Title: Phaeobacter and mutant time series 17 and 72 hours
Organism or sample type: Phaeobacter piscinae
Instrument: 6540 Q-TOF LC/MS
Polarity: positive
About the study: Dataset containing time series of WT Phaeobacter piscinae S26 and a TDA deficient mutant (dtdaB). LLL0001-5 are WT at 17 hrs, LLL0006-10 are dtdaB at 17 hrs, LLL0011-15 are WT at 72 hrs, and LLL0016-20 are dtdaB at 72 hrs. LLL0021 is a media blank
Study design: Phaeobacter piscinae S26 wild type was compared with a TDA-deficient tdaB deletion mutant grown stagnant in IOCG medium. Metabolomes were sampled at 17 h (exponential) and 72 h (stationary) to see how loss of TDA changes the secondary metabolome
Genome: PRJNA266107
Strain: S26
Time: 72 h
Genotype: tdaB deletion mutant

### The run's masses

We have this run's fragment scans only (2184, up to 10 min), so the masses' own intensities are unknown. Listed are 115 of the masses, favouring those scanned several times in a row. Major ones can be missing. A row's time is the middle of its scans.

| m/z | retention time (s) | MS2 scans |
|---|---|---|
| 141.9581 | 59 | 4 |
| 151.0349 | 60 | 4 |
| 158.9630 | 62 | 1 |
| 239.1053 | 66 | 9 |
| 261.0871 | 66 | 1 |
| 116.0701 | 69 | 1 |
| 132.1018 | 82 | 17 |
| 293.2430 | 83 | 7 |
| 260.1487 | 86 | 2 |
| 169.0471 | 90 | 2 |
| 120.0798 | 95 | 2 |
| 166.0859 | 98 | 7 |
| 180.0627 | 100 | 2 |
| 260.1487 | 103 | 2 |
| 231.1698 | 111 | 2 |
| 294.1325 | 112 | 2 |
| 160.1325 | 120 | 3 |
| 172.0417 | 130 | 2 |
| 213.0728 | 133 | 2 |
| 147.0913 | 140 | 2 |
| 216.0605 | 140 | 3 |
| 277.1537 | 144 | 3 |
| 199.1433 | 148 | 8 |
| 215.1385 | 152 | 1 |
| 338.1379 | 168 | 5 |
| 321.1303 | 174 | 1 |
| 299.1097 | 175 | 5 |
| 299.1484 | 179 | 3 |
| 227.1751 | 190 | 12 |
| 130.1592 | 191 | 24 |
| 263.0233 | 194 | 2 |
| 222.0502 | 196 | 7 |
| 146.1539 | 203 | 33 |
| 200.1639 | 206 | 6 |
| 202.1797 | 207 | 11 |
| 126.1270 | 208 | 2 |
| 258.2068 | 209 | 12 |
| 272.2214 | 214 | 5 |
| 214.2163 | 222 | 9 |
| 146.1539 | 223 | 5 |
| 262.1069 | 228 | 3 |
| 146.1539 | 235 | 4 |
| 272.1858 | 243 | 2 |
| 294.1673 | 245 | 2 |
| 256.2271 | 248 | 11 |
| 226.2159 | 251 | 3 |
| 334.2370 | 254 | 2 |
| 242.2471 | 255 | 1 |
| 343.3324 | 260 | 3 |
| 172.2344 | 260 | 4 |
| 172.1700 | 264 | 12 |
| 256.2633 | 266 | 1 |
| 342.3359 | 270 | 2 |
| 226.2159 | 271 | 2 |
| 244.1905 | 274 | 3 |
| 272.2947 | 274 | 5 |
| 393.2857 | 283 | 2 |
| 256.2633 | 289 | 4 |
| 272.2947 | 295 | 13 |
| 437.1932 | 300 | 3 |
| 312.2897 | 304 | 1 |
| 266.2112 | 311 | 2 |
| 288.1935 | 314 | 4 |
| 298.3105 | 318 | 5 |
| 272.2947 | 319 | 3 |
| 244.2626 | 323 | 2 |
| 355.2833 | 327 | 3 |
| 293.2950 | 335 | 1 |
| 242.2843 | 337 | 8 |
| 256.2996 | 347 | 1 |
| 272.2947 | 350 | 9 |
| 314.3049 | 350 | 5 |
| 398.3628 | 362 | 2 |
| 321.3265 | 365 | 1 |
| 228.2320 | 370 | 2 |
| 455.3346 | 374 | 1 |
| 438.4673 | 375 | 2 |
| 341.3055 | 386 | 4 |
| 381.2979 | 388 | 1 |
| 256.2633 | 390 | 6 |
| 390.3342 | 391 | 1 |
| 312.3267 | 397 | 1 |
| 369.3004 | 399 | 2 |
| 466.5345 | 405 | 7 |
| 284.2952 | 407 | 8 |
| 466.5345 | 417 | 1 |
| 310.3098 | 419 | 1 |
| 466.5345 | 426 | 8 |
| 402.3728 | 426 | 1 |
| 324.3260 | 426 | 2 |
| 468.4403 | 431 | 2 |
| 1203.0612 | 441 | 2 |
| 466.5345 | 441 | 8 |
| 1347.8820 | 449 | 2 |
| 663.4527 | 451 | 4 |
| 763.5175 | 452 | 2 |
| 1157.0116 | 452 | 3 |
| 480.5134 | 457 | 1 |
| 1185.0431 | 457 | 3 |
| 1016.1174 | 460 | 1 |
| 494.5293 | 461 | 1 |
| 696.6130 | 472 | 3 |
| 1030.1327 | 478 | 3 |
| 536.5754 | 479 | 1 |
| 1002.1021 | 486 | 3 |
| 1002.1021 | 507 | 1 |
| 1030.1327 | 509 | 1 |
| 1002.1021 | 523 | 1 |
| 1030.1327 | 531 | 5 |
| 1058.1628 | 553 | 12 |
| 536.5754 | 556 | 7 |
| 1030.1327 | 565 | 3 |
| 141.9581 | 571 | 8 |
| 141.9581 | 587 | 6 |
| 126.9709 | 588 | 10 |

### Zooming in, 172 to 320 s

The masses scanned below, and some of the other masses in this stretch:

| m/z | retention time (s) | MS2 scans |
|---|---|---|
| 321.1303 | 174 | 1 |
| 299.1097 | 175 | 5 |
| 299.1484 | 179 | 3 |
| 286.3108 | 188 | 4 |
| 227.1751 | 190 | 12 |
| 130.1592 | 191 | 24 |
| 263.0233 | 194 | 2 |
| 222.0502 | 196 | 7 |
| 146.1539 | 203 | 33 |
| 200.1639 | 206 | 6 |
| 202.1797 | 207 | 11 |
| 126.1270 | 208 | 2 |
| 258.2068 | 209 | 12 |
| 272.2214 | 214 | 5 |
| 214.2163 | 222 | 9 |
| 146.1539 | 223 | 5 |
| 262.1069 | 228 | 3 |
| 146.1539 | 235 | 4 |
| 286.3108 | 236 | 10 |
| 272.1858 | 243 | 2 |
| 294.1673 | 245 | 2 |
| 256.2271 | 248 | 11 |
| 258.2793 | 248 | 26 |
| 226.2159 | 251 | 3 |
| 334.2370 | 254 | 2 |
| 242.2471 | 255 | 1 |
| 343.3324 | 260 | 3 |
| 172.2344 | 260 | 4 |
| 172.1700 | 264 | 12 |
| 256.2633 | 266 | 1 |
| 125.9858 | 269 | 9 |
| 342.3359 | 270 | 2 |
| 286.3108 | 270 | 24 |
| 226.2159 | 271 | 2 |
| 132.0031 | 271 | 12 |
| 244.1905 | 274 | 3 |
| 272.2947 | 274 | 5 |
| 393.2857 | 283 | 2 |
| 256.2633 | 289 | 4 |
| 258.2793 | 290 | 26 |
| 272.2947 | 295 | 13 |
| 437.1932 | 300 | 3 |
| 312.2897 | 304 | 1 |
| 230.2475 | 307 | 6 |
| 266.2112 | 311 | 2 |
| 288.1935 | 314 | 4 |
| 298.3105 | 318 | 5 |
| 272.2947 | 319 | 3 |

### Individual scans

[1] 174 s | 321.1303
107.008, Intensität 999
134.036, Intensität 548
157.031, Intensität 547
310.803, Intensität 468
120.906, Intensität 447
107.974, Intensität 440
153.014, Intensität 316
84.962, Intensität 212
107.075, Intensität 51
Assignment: Tentative composition C15H22NaO6+. This scan alone may not settle the call. Some main peaks are unassigned, so the spectrum may be mixed.

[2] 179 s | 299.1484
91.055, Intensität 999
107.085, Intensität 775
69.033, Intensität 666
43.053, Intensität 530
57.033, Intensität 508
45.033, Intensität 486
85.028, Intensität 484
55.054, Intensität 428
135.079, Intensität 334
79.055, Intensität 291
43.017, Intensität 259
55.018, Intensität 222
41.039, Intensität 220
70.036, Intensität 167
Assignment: C15H23O6+; most likely C15H22O6 as [M+H]+. No structure assigned. Estimated probability 0.96.
Peak formulas, by exact mass: m/z 41.039 C3H5+ | m/z 43.017 C2H3O+ | m/z 43.053 C3H7+ | m/z 45.033 C2H5O+ | m/z 55.018 C3H3O+ | m/z 55.054 C4H7+ | m/z 57.033 C3H5O+ | m/z 69.033 C4H5O+ | m/z 79.055 C6H7+ | m/z 85.028 C4H5O2+ | m/z 91.055 C7H7+ | m/z 107.085 C8H11+

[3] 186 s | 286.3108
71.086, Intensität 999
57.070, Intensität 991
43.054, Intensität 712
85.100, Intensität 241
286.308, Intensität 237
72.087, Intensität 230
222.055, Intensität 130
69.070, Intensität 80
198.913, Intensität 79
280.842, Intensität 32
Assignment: The ion is C18H40NO+. Estimated probability 0.99.
Peak formulas, by exact mass: m/z 43.054 C3H7+ | m/z 57.070 C4H9+ | m/z 69.070 C5H9+ | m/z 71.086 C5H11+ | m/z 85.100 C6H13+ | m/z 286.308 C18H40NO+ precursor

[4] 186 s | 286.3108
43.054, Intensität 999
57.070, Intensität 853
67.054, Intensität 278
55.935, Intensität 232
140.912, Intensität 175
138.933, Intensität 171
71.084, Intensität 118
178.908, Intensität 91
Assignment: The ion is C18H40NO+. Estimated probability 0.93.
Peak formulas, by exact mass: m/z 43.054 C3H7+ | m/z 57.070 C4H9+ | m/z 67.054 C5H7+

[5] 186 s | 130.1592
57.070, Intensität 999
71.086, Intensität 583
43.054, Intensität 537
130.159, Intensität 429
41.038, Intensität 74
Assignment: The ion is C8H20N+. Estimated probability 1.00.
Peak formulas, by exact mass: m/z 41.038 C3H5+ | m/z 43.054 C3H7+ loss of C5H13N | m/z 57.070 C4H9+ loss of C4H11N | m/z 71.086 C5H11+ loss of C3H9N | m/z 130.159 C8H20N+ precursor

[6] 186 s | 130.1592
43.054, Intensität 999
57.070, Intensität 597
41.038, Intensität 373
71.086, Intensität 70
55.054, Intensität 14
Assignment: The ion is C8H20N+. Estimated probability 1.00.
Peak formulas, by exact mass: m/z 41.038 C3H5+ | m/z 43.054 C3H7+ loss of C5H13N | m/z 57.070 C4H9+ loss of C4H11N | m/z 71.086 C5H11+ loss of C3H9N

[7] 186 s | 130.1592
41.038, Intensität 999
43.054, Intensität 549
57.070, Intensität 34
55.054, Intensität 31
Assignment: The ion is C8H20N+. Estimated probability 1.00.
Peak formulas, by exact mass: m/z 41.038 C3H5+ | m/z 43.054 C3H7+ loss of C5H13N

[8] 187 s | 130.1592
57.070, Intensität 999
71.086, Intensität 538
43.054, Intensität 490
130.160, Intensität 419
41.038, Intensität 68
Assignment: The ion is C8H20N+. Estimated probability 1.00.
Peak formulas, by exact mass: m/z 41.038 C3H5+ | m/z 43.054 C3H7+ loss of C5H13N | m/z 57.070 C4H9+ loss of C4H11N | m/z 71.086 C5H11+ loss of C3H9N | m/z 130.160 C8H20N+ precursor

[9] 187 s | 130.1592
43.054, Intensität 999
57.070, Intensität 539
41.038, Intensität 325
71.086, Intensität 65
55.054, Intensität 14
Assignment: The ion is C8H20N+. Estimated probability 1.00.
Peak formulas, by exact mass: m/z 41.038 C3H5+ | m/z 43.054 C3H7+ loss of C5H13N | m/z 57.070 C4H9+ loss of C4H11N | m/z 71.086 C5H11+ loss of C3H9N

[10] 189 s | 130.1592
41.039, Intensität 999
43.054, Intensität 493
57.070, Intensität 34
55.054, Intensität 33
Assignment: The ion is C8H20N+. Estimated probability 1.00.
Peak formulas, by exact mass: m/z 41.039 C3H5+ | m/z 43.054 C3H7+ loss of C5H13N

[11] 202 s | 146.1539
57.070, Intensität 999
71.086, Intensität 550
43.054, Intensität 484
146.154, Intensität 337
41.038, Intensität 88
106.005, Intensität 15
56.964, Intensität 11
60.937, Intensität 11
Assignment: The ion is C8H20NO+. Estimated probability 1.00.
Peak formulas, by exact mass: m/z 41.038 C3H5+ | m/z 43.054 C3H7+ | m/z 57.070 C4H9+ loss of C4H11NO | m/z 71.086 C5H11+ loss of C3H9NO | m/z 146.154 C8H20NO+ precursor

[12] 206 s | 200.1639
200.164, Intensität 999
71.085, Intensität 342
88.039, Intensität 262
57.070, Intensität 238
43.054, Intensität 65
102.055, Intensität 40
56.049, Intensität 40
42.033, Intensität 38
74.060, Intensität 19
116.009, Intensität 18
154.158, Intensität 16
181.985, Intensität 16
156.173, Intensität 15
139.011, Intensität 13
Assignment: C11H22NO2+; most likely C11H21NO2 as [M+H]+. No structure assigned. Estimated probability 0.86.
Peak formulas, by exact mass: m/z 42.033 C2H4N+ | m/z 43.054 C3H7+ | m/z 56.049 C3H6N+ | m/z 57.070 C4H9+ | m/z 71.085 C5H11+ | m/z 74.060 C3H8NO+ | m/z 88.039 C3H6NO2+ | m/z 102.055 C4H8NO2+ loss of C7H14 | m/z 154.158 C10H20N+ loss of CH2O2 | m/z 200.164 C11H22NO2+ precursor

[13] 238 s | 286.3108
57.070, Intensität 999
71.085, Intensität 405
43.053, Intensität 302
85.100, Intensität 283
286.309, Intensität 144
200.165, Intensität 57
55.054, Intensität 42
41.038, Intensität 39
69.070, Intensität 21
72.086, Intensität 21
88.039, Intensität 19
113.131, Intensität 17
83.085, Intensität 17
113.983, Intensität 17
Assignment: The ion is C18H40NO+. Estimated probability 1.00.
Peak formulas, by exact mass: m/z 43.053 C3H7+ | m/z 55.054 C4H7+ | m/z 57.070 C4H9+ | m/z 71.085 C5H11+ | m/z 85.100 C6H13+ | m/z 286.309 C18H40NO+ precursor

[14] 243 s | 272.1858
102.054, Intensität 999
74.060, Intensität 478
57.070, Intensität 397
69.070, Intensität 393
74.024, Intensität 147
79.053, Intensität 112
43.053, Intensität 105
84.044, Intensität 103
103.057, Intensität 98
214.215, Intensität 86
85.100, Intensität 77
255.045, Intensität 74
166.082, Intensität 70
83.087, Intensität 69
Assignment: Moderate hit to 3-hydroxy-C10-homoserine lactone, CCCCCCCC(O)CC(=O)NC1CCOC1=O; C14H25NO4 as [M+H]+. The formula is firmer than the structure.
Peak formulas, by exact mass: m/z 57.070 C4H9+ | m/z 69.070 C5H9+ | m/z 74.024 C2H4NO2+ | m/z 74.060 C3H8NO+ | m/z 84.044 C4H6NO+ | m/z 102.054 C4H8NO2+

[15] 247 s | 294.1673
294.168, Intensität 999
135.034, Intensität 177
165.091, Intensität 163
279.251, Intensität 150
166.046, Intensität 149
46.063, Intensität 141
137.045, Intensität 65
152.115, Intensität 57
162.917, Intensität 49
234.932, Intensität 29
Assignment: Appears at about the same time as scan 14, and the two masses fit one molecule, C14H25NO4, as [M+H]+ there and [M+Na]+ here. So this ion is probably C14H25NNaO4+.

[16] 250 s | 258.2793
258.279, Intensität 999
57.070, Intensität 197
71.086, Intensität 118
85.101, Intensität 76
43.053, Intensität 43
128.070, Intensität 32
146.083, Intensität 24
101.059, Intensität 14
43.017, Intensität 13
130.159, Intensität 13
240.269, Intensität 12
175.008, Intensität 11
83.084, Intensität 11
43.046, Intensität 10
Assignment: The ion is C16H36NO+. Estimated probability 1.00.
Peak formulas, by exact mass: m/z 43.017 C2H3O+ | m/z 43.053 C3H7+ | m/z 57.070 C4H9+ | m/z 71.086 C5H11+ | m/z 85.101 C6H13+ | m/z 130.159 C8H20N+ | m/z 240.269 C16H34N+ loss of H2O | m/z 258.279 C16H36NO+ precursor

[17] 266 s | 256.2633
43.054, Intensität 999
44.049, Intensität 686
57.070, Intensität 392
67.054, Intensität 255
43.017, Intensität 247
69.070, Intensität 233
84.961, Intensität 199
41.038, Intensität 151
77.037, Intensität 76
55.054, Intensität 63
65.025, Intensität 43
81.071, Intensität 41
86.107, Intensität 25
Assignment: C16H34NO+; most likely C16H33NO as [M+H]+. No structure assigned. Estimated probability 0.95.
Peak formulas, by exact mass: m/z 41.038 C3H5+ | m/z 43.017 C2H3O+ | m/z 43.054 C3H7+ | m/z 44.049 C2H6N+ | m/z 55.054 C4H7+ | m/z 57.070 C4H9+ | m/z 67.054 C5H7+ | m/z 69.070 C5H9+

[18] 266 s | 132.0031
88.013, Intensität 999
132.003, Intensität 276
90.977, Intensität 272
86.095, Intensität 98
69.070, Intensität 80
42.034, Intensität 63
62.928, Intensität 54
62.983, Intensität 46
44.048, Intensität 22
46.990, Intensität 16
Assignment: Reads as inorganic or metal-containing ion. This scan alone may not settle the call. Estimated probability 0.78.

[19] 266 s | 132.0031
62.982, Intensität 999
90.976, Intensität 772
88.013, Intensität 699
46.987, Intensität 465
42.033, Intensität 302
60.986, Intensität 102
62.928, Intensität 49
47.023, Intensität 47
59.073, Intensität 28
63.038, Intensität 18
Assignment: Reads as inorganic or metal-containing ion. Estimated probability 0.80.

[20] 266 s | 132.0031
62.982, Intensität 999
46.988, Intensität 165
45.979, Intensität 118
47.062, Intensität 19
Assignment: Reads as inorganic or metal-containing ion. Estimated probability 0.80.

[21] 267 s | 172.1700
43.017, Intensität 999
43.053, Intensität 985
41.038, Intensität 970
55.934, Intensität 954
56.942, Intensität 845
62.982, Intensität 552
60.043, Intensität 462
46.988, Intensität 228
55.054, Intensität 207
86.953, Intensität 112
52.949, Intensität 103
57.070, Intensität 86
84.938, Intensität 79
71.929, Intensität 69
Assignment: C10H22NO+; most likely C10H21NO as [M+H]+. No structure assigned. This scan alone may not settle the call. Estimated probability 0.72.
Peak formulas, by exact mass: m/z 41.038 C3H5+ | m/z 43.017 C2H3O+ | m/z 43.053 C3H7+ | m/z 55.054 C4H7+ | m/z 57.070 C4H9+ | m/z 60.043 C2H6NO+

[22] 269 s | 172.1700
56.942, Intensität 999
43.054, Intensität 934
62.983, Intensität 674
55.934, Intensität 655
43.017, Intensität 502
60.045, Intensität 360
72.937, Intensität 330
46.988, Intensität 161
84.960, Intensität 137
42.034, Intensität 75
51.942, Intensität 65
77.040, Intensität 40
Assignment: C10H22NO+; most likely C10H21NO as [M+H]+. No structure assigned. Some main peaks are unassigned, so the spectrum may be mixed.

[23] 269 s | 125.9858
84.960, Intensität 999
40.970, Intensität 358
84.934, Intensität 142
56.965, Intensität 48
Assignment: Reads as inorganic or metal-containing ion. Estimated probability 0.80.

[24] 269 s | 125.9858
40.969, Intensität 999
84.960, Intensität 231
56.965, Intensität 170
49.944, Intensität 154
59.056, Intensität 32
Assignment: Reads as inorganic or metal-containing ion. This scan alone may not settle the call. Estimated probability 0.76.

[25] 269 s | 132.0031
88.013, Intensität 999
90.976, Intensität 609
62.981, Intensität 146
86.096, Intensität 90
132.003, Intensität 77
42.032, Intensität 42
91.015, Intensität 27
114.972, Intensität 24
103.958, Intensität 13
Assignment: Reads as inorganic or metal-containing ion. This scan alone may not settle the call. Estimated probability 0.78.

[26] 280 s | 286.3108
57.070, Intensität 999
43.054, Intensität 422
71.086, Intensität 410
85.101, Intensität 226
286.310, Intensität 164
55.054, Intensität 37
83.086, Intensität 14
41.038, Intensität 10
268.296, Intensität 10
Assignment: The ion is C18H40NO+. Estimated probability 1.00.
Peak formulas, by exact mass: m/z 43.054 C3H7+ | m/z 57.070 C4H9+ | m/z 71.086 C5H11+ | m/z 85.101 C6H13+ | m/z 286.310 C18H40NO+ precursor

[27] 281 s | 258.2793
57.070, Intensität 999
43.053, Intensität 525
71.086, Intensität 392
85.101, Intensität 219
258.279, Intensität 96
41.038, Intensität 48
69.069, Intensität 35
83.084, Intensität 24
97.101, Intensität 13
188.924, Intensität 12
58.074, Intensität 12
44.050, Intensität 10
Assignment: The ion is C16H36NO+. Estimated probability 0.99.
Peak formulas, by exact mass: m/z 41.038 C3H5+ | m/z 43.053 C3H7+ | m/z 57.070 C4H9+ | m/z 71.086 C5H11+ | m/z 85.101 C6H13+ | m/z 258.279 C16H36NO+ precursor

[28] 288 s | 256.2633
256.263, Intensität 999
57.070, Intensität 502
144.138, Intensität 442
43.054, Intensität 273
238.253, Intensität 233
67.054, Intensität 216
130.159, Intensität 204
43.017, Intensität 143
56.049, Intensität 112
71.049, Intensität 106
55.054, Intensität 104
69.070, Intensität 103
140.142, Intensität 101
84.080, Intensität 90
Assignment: C16H34NO+; most likely C16H33NO as [M+H]+. No structure assigned. Estimated probability 0.94.
Peak formulas, by exact mass: m/z 43.017 C2H3O+ | m/z 43.054 C3H7+ | m/z 55.054 C4H7+ | m/z 56.049 C3H6N+ | m/z 57.070 C4H9+ | m/z 67.054 C5H7+ | m/z 69.070 C5H9+ | m/z 71.049 C4H7O+ | m/z 84.080 C5H10N+ | m/z 130.159 C8H20N+ | m/z 140.142 C9H18N+ | m/z 144.138 C8H18NO+ | m/z 238.253 C16H32N+ loss of H2O | m/z 256.263 C16H34NO+ precursor

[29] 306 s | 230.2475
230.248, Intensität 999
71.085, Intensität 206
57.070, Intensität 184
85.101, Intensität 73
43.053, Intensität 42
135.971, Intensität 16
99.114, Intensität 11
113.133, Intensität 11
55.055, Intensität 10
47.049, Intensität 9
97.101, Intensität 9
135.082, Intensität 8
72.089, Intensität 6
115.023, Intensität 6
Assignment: The ion is C14H32NO+. Estimated probability 1.00.
Peak formulas, by exact mass: m/z 43.053 C3H7+ | m/z 47.049 C2H7O+ | m/z 55.055 C4H7+ | m/z 57.070 C4H9+ | m/z 71.085 C5H11+ | m/z 85.101 C6H13+ | m/z 97.101 C7H13+ | m/z 113.133 C8H17+ | m/z 230.248 C14H32NO+ precursor

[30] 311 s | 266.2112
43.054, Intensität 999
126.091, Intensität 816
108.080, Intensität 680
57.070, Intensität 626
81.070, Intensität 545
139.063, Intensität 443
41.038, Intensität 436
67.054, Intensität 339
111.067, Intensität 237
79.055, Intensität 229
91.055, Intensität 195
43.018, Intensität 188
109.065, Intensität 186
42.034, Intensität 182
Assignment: C16H28NO2+; most likely C16H27NO2 as [M+H]+. No structure assigned. Estimated probability 0.97.
Peak formulas, by exact mass: m/z 41.038 C3H5+ | m/z 42.034 C2H4N+ | m/z 43.018 C2H3O+ | m/z 43.054 C3H7+ | m/z 57.070 C4H9+ | m/z 67.054 C5H7+ | m/z 79.055 C6H7+ | m/z 81.070 C6H9+ | m/z 91.055 C7H7+ | m/z 108.080 C7H10N+ | m/z 109.065 C7H9O+ | m/z 126.091 C7H12NO+ | m/z 139.063 C7H9NO2+•

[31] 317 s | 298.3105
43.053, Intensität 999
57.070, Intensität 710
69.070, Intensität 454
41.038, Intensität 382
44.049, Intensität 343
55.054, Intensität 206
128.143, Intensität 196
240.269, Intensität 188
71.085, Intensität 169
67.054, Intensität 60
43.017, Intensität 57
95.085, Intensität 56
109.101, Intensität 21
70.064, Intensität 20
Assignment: C19H40NO+; most likely C19H39NO as [M+H]+. No structure assigned. Estimated probability 0.94.
Peak formulas, by exact mass: m/z 41.038 C3H5+ | m/z 43.017 C2H3O+ | m/z 43.053 C3H7+ | m/z 44.049 C2H6N+ | m/z 55.054 C4H7+ | m/z 57.070 C4H9+ | m/z 67.054 C5H7+ | m/z 69.070 C5H9+ | m/z 71.085 C5H11+ | m/z 95.085 C7H11+ | m/z 128.143 C8H18N+ | m/z 240.269 C16H34N+ loss of C3H6O

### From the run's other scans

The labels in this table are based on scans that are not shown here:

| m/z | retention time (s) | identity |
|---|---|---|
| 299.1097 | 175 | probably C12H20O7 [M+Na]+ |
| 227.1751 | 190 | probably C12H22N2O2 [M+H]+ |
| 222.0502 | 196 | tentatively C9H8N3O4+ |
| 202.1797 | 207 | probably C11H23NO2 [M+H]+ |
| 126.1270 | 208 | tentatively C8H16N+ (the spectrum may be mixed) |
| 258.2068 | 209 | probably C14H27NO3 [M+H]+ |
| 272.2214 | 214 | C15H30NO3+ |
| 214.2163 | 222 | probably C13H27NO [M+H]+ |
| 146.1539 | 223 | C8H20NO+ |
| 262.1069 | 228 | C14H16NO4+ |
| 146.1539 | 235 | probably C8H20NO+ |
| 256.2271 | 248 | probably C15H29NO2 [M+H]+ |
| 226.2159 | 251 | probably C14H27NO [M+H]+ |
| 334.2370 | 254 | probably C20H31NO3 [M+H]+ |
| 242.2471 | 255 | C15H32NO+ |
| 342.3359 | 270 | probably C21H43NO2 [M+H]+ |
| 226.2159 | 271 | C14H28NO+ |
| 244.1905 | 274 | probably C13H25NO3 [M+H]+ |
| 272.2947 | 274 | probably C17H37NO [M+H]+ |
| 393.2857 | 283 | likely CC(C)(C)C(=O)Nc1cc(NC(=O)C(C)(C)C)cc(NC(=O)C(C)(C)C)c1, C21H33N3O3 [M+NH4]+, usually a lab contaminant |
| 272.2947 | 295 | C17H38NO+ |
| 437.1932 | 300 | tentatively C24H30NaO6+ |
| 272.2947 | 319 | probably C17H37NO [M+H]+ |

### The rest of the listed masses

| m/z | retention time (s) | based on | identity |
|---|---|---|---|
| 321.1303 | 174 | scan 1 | tentatively C15H22NaO6+ (the spectrum may be mixed) |
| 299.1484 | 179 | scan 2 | probably C15H22O6 [M+H]+ |
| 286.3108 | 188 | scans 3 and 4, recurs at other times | C18H40NO+ (perhaps background, or a peak's tail) |
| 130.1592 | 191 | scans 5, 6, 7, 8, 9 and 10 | C8H20N+ |
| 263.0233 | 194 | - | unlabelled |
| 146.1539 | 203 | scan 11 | C8H20NO+ |
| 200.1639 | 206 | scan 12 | probably C11H21NO2 [M+H]+ |
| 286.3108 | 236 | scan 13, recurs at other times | C18H40NO+ (perhaps background, or a peak's tail) |
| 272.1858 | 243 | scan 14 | tentatively 3-hydroxy-C10-homoserine lactone or an isomer, C14H25NO4 [M+H]+ |
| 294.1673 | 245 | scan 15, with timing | probably [M+Na]+ of the molecule that gives 272.1858 (tentatively 3-hydroxy-C10-homoserine lactone or an isomer) |
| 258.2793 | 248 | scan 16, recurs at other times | C16H36NO+ (perhaps background, or a peak's tail) |
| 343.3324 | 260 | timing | probably [2M+H]+ of the molecule that gives 172.1700 (C10H21NO) |
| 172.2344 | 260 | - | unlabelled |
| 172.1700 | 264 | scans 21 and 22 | probably C10H21NO [M+H]+ |
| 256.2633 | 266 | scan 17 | probably C16H33NO [M+H]+ |
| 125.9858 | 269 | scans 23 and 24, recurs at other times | probably an inorganic or metal-containing ion (perhaps background, or a peak's tail) |
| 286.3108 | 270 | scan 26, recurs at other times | C18H40NO+ (perhaps background, or a peak's tail) |
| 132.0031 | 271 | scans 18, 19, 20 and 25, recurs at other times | probably an inorganic or metal-containing ion (perhaps background, or a peak's tail) |
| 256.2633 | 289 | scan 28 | probably C16H33NO [M+H]+ |
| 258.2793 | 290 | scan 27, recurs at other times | C16H36NO+ (perhaps background, or a peak's tail) |
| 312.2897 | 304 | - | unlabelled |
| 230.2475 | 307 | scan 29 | C14H32NO+ |
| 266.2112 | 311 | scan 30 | probably C16H27NO2 [M+H]+ |
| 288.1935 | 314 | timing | probably [M+Na]+ of the molecule that gives 266.2112 (C16H27NO2) |
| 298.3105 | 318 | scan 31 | probably C19H39NO [M+H]+ |

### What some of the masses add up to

- At 243 s, 2 masses probably come from one molecule, tentatively 3-hydroxy-C10-homoserine lactone or an isomer (C14H25NO4): 272.1858 [M+H]+ and 294.1673 [M+Na]+.
- At 264 s, 2 masses probably come from one molecule, C10H21NO: 172.1700 [M+H]+ and 343.3324 [2M+H]+.
- At 311 s, 2 masses probably come from one molecule, C16H27NO2: 266.2112 [M+H]+ and 288.1935 [M+Na]+.